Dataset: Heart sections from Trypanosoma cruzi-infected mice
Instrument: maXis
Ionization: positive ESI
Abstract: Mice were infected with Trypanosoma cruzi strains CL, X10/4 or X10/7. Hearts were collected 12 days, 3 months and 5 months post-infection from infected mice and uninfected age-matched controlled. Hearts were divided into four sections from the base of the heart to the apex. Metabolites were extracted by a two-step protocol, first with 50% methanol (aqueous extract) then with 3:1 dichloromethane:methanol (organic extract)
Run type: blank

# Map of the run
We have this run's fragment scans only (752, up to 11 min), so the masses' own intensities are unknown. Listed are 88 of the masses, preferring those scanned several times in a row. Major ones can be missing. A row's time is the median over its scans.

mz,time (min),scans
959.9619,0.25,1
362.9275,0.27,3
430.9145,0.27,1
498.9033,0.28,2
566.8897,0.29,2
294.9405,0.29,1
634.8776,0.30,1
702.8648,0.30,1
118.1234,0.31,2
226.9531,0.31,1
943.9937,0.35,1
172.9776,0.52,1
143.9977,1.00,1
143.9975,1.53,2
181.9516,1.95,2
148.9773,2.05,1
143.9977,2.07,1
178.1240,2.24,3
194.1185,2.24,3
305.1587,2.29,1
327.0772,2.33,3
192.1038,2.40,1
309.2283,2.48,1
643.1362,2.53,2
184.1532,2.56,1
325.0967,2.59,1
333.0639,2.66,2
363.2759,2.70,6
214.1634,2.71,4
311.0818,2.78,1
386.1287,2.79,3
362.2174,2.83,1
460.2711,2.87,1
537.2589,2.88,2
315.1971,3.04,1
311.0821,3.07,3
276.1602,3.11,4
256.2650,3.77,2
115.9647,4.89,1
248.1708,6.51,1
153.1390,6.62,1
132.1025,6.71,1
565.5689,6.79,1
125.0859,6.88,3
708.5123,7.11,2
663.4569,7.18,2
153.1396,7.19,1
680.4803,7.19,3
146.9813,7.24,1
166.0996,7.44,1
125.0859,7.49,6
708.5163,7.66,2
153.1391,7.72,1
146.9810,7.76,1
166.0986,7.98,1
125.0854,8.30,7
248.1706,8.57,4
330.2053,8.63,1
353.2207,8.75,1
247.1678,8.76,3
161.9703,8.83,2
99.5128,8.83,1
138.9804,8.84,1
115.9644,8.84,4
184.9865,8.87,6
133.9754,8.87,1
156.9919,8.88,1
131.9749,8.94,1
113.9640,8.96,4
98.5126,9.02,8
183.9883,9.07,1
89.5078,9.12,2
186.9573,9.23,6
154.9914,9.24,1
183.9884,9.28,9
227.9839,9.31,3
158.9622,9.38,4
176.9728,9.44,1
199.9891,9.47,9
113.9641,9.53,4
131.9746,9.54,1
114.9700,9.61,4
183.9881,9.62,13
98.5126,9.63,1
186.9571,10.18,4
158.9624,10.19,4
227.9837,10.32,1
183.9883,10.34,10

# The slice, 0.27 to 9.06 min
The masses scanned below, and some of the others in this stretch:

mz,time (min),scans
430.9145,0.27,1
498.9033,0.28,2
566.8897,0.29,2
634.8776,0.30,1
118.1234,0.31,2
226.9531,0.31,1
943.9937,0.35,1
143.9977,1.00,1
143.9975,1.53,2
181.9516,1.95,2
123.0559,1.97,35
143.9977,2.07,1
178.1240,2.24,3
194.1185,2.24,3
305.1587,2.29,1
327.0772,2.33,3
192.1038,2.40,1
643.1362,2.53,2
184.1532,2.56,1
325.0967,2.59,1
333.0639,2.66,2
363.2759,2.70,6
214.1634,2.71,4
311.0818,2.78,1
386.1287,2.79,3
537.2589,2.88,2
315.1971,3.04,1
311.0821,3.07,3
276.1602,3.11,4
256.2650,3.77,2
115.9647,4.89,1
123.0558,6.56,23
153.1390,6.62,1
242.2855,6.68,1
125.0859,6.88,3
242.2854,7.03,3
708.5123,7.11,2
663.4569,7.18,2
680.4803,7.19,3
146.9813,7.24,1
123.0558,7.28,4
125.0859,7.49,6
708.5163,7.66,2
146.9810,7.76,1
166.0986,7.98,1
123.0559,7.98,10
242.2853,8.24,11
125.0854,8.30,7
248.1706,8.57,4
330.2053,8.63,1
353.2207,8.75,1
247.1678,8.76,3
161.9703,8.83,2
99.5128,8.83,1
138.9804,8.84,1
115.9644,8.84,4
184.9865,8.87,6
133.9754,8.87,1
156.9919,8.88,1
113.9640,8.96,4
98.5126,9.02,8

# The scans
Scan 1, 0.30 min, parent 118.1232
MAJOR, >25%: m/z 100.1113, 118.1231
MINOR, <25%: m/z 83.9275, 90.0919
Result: Likely formula C6H15NO ([M+H]+, ion C6H16NO+). Estimated probability 0.98.
Fragment ions:
- 90.0919 = C4H12NO+
- 100.1113 = C6H14N+
- 118.1231 = precursor
Ranked candidates for C6H15NO [M+H]+:
- N,N-Diethylethanolamine, CCN(CC)CCO 0.48
- 5-amino-3-methylpentan-2-ol, CC(O)C(C)CCN 0.03
- other 0.49

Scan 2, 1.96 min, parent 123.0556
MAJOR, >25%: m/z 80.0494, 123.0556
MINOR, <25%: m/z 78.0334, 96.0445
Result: C6H6N2O, seen as [M+H]+; assigned to Nicotinamide, NC(=O)c1cccnc1. Estimated probability 0.90. Likely class: Pyridines and derivatives.
Fragment ions:
- 78.0334 = C5H4N+
- 80.0494 = C5H6N+
- 96.0445 = C5H6NO+
- 123.0556 = precursor
Ranked candidates for C6H6N2O [M+H]+:
- Nicotinamide, NC(=O)c1cccnc1 0.90
- other 0.10

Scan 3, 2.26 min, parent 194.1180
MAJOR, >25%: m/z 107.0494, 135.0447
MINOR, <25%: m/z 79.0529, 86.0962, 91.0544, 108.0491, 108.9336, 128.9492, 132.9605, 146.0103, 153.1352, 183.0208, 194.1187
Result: The ion is C11H16NO2+. Estimated probability 1.00.
Fragment ions:
- 79.0529 = C6H7+
- 86.0962 = C5H12N+
- 91.0544 = C7H7+
- 107.0494 = C7H7O+
- 135.0447 = C8H7O2+
- 194.1187 = precursor
Ranked candidates:
- (4-carboxyphenyl)methyl-trimethylazanium, C[N+](C)(C)Cc1ccc(C(=O)O)cc1 as [M]+ 0.14
- 2-phenyl-2-(trimethylazaniumyl)acetate, C[N+](C)(C)C(C(=O)[O-])c1ccccc1 as [M+H]+ 0.03
- C[N+](C)(C)CC(=O)c1ccc(O)cc1 as [M]+ (in silico) 0.03
- other 0.80

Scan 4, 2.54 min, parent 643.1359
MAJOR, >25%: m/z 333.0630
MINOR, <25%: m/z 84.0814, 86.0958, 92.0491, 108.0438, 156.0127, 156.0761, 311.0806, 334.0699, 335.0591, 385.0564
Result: The ion is C24H28N8NaO8S2+. Estimated probability 1.00.
Fragment ions:
- 84.0814 = C5H10N+
- 86.0958 = C5H12N+
- 92.0491 = C6H6N+

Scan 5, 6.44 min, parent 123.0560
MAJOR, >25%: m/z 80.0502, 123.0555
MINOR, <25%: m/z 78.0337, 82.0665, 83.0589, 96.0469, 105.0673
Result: [M+H]+ of C6H6N2O, probably Nicotinamide, NC(=O)c1cccnc1. Estimated probability 0.88.
Fragment ions:
- 78.0337 = C5H4N+
- 80.0502 = C5H6N+
- 123.0555 = precursor
Ranked candidates for C6H6N2O [M+H]+:
- Nicotinamide, NC(=O)c1cccnc1 0.88
- other 0.12

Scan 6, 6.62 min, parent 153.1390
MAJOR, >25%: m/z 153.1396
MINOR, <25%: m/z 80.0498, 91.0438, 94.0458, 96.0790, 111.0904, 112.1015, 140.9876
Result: The ion is C9H17N2+.

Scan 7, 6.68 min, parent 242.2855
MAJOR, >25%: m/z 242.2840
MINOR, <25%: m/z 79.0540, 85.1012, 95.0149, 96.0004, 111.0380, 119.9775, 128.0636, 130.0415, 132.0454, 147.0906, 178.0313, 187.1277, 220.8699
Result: Ion formula probably C16H36N+. This scan alone may not settle the call.

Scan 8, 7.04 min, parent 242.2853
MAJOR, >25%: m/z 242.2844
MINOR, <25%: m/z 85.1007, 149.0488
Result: The ion is C16H36N+. Estimated probability 0.92. Likely class: Organonitrogen compounds. This scan alone may not settle the call.
Fragment ions:
- 85.1007 = C6H13+
- 242.2844 = precursor

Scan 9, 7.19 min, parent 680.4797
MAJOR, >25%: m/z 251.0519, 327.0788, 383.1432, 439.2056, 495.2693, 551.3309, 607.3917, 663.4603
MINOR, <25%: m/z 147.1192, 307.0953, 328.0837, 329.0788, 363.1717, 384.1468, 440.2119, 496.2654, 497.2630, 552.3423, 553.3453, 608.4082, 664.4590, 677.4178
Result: Tentatively Tris(2,4-di-tert-butylphenyl)phosphate, CC(C)(C)c1ccc(OP(=O)(Oc2ccc(C(C)(C)C)cc2C(C)(C)C)Oc2ccc(C(C)(C)C)cc2C(C)(C)C)c(C(C)(C)C)c1 (C42H63O4P, [M+NH4]+). Estimated probability 0.70. Likely class: Organic phosphoric acids and derivatives.
Fragment ions:
- 383.1432 = C22H24O4P+
- 439.2056 = C26H32O4P+
- 495.2693 = C30H40O4P+
- 496.2654 = C29H39NO4P+
- 551.3309 = C34H48O4P+
- 553.3453 = C34H50O4P+
- 607.3917 = C38H56O4P+
- 663.4603 = C42H64O4P+
Ranked candidates for C42H63O4P [M+NH4]+:
- Tris(2,4-di-tert-butylphenyl)phosphate, CC(C)(C)c1ccc(OP(=O)(Oc2ccc(C(C)(C)C)cc2C(C)(C)C)Oc2ccc(C(C)(C)C)cc2C(C)(C)C)c(C(C)(C)C)c1 0.70
- other 0.30

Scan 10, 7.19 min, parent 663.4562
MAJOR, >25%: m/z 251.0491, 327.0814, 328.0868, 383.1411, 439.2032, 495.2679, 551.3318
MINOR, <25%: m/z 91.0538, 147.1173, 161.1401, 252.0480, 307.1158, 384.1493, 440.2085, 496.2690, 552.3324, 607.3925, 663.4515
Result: Comes out with scan 9, and the two masses fit one molecule, C42H63O4P, as [M+NH4]+ there and [M+H]+ here. [M+H]+ of C42H63O4P, probably Tris(2,4-di-tert-butylphenyl)phosphate, CC(C)(C)c1ccc(OP(=O)(Oc2ccc(C(C)(C)C)cc2C(C)(C)C)Oc2ccc(C(C)(C)C)cc2C(C)(C)C)c(C(C)(C)C)c1. Estimated probability 0.81.
Fragment ions:
- 91.0538 = C7H7+
- 147.1173 = C11H15+
- 383.1411 = C22H24O4P+
- 439.2032 = C26H32O4P+
- 495.2679 = C30H40O4P+
- 551.3318 = C34H48O4P+
- 607.3925 = C38H56O4P+
- 663.4515 = precursor
Ranked candidates for C42H63O4P [M+H]+:
- Tris(2,4-di-tert-butylphenyl)phosphate, CC(C)(C)c1ccc(OP(=O)(Oc2ccc(C(C)(C)C)cc2C(C)(C)C)Oc2ccc(C(C)(C)C)cc2C(C)(C)C)c(C(C)(C)C)c1 0.81
- other 0.19

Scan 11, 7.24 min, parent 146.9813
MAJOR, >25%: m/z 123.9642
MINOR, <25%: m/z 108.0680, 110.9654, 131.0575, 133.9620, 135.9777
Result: Reads as inorganic or metal-containing ion. This scan alone may not settle the call. Estimated probability 0.75.

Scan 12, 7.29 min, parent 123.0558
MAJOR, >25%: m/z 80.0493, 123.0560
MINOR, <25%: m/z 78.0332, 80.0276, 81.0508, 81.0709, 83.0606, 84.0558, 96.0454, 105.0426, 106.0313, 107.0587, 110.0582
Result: [M+H]+ of C6H6N2O, probably Nicotinamide, NC(=O)c1cccnc1. Estimated probability 0.83. Likely class: Pyridines and derivatives. This scan alone may not settle the call.
Fragment ions:
- 78.0332 = C5H4N+
- 80.0493 = C5H6N+
- 96.0454 = C5H6NO+
- 123.0560 = precursor
Ranked candidates for C6H6N2O [M+H]+:
- Nicotinamide, NC(=O)c1cccnc1 0.83
- Isonicotinamide, NC(=O)c1ccncc1 0.05
- other 0.12

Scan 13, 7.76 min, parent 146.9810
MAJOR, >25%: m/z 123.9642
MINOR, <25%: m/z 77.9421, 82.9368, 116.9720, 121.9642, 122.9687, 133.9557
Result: Reads as inorganic or metal-containing ion. Estimated probability 0.80.

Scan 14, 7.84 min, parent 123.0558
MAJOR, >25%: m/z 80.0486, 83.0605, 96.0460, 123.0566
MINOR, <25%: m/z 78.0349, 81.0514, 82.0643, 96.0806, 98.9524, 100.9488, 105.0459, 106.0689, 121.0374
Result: [M+H]+ of C6H6N2O, probably Nicotinamide, NC(=O)c1cccnc1. Estimated probability 0.82. Likely class: Pyridines and derivatives. This scan alone may not settle the call.
Fragment ions:
- 78.0349 = C5H4N+
- 80.0486 = C5H6N+
- 96.0460 = C5H6NO+
- 105.0459 = C6H5N2+
- 123.0566 = precursor
Ranked candidates for C6H6N2O [M+H]+:
- Nicotinamide, NC(=O)c1cccnc1 0.82
- Isonicotinamide, NC(=O)c1ccncc1 0.05
- other 0.13

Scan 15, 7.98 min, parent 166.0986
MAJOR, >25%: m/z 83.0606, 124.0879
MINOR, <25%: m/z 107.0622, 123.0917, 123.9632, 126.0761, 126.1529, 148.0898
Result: Likely formula C8H11N3O ([M+H]+, ion C8H12N3O+). Estimated probability 0.91.
Fragment ions:
- 83.0606 = C4H7N2+
- 123.0917 = C7H11N2+
- 124.0879 = C6H10N3+
Ranked candidates for C8H11N3O [M+H]+:
- N-(2,5-dimethylpyrimidin-4-yl)acetamide, CC(=O)Nc1nc(C)ncc1C (in silico) 0.07
- CC(=O)Nc1cnc(C)nc1C (in silico) 0.04
- other 0.89

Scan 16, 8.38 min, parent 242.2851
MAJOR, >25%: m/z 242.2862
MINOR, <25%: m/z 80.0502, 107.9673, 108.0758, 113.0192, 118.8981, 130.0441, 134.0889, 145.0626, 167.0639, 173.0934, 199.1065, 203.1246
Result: Ion formula probably C16H36N+. This scan alone may not settle the call.

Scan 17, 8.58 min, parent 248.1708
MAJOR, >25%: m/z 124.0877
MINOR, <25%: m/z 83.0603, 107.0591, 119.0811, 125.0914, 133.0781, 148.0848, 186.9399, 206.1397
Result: The ion is C12H19N6+. The selected precursor is its M+1 isotope peak. Estimated probability 0.92.

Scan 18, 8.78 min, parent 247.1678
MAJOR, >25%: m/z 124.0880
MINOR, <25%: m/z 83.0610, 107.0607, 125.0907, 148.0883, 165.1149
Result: Ion formula probably C12H19N6+. Estimated probability 0.74.
Fragment ions:
- 83.0610 = C4H7N2+
- 107.0607 = C6H7N2+
- 124.0880 = C6H10N3+
- 148.0883 = C8H10N3+
- 165.1149 = C8H13N4+

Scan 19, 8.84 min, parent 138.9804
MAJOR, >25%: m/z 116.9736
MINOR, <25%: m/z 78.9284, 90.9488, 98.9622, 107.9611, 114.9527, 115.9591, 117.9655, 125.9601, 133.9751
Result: Reads as inorganic or metal-containing ion. This scan alone may not settle the call. Estimated probability 0.76.

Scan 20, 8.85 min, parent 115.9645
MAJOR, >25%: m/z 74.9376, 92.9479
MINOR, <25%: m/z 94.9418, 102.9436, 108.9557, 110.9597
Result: Reads as inorganic or metal-containing ion. Estimated probability 0.80.

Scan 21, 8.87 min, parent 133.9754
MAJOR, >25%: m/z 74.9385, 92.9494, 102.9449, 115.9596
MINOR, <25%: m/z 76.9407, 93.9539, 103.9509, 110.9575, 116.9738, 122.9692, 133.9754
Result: Reads as inorganic or metal-containing ion. Estimated probability 0.80.

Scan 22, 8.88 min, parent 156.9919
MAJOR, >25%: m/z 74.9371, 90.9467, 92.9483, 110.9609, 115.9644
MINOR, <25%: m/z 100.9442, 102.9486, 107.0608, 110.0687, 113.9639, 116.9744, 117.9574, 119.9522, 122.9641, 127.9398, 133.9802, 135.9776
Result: Reads as inorganic or metal-containing ion. Estimated probability 0.80.

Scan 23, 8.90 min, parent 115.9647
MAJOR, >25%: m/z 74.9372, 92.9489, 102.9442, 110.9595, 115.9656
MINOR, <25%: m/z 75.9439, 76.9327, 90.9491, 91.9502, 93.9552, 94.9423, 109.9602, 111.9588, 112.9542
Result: Reads as inorganic or metal-containing ion. Estimated probability 0.80.

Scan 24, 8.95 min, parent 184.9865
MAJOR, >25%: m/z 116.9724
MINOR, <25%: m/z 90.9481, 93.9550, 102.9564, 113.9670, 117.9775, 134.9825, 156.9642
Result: Reads as inorganic or metal-containing ion. This scan alone may not settle the call. Estimated probability 0.78.

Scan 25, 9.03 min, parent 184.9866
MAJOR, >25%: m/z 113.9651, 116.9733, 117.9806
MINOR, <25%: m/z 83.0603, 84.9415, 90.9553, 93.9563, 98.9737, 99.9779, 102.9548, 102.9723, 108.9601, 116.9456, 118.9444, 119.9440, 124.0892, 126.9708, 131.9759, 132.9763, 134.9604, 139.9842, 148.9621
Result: Reads as inorganic or metal-containing ion. This scan alone may not settle the call. Estimated probability 0.78.

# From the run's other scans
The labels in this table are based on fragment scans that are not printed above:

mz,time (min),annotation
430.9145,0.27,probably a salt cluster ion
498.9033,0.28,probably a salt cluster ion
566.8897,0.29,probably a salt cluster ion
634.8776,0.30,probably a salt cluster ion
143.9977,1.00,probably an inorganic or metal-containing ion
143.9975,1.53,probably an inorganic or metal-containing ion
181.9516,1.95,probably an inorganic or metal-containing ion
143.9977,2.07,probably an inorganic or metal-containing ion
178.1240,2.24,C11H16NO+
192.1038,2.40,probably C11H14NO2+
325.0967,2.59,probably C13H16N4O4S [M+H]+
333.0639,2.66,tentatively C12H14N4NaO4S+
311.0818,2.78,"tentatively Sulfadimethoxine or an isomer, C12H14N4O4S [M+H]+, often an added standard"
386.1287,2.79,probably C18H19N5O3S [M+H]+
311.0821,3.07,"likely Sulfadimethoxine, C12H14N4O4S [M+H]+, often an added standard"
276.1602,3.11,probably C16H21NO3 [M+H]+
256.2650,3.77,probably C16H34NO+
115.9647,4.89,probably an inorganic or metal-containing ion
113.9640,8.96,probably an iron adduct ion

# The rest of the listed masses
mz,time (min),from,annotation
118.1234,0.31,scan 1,probably C6H15NO [M+H]+
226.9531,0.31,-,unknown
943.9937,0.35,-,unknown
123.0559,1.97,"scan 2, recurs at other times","Nicotinamide, C6H6N2O [M+H]+ (perhaps background, or a peak's tail)"
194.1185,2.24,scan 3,C11H16NO2+
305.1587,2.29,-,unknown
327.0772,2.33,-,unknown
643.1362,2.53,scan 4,C24H28N8NaO8S2+
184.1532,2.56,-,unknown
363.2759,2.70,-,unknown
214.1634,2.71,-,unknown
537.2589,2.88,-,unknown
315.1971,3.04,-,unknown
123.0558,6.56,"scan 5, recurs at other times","likely Nicotinamide, C6H6N2O [M+H]+ (perhaps background, or a peak's tail)"
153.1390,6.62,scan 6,probably C9H17N2+
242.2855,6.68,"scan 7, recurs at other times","tentatively C16H36N+ (perhaps background, or a peak's tail)"
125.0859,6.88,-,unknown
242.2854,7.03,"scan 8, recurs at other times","probably C16H36N+ (perhaps background, or a peak's tail)"
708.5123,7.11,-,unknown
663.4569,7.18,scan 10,"likely Tris(2,4-di-tert-butylphenyl)phosphate, C42H63O4P [M+H]+, usually a lab contaminant"
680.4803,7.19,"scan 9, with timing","probably [M+NH4]+ of the molecule that gives 663.4569 (likely Tris(2,4-di-tert-butylphenyl)phosphate), usually a lab contaminant"
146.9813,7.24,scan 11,probably an inorganic or metal-containing ion
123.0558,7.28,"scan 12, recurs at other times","likely Nicotinamide, C6H6N2O [M+H]+ (perhaps background, or a peak's tail)"
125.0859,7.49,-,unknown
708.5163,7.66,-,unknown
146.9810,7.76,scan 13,probably an inorganic or metal-containing ion
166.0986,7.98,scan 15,probably C8H11N3O [M+H]+
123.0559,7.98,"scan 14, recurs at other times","likely Nicotinamide, C6H6N2O [M+H]+ (perhaps background, or a peak's tail)"
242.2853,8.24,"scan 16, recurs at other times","tentatively C16H36N+ (perhaps background, or a peak's tail)"
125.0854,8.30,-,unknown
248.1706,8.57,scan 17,perhaps an isotope peak of C12H19N6+
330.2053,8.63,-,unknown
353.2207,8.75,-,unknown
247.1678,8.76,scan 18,tentatively C12H19N6+
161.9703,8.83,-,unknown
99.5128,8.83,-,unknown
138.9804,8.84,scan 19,probably an inorganic or metal-containing ion
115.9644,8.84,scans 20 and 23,probably an inorganic or metal-containing ion
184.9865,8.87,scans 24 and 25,probably an inorganic or metal-containing ion
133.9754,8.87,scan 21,probably an inorganic or metal-containing ion
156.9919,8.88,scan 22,probably an inorganic or metal-containing ion
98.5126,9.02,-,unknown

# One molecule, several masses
- At 7.18 min, 2 masses probably come from one molecule, likely Tris(2,4-di-tert-butylphenyl)phosphate (C42H63O4P), usually a lab contaminant: 663.4569 [M+H]+ and 680.4803 [M+NH4]+.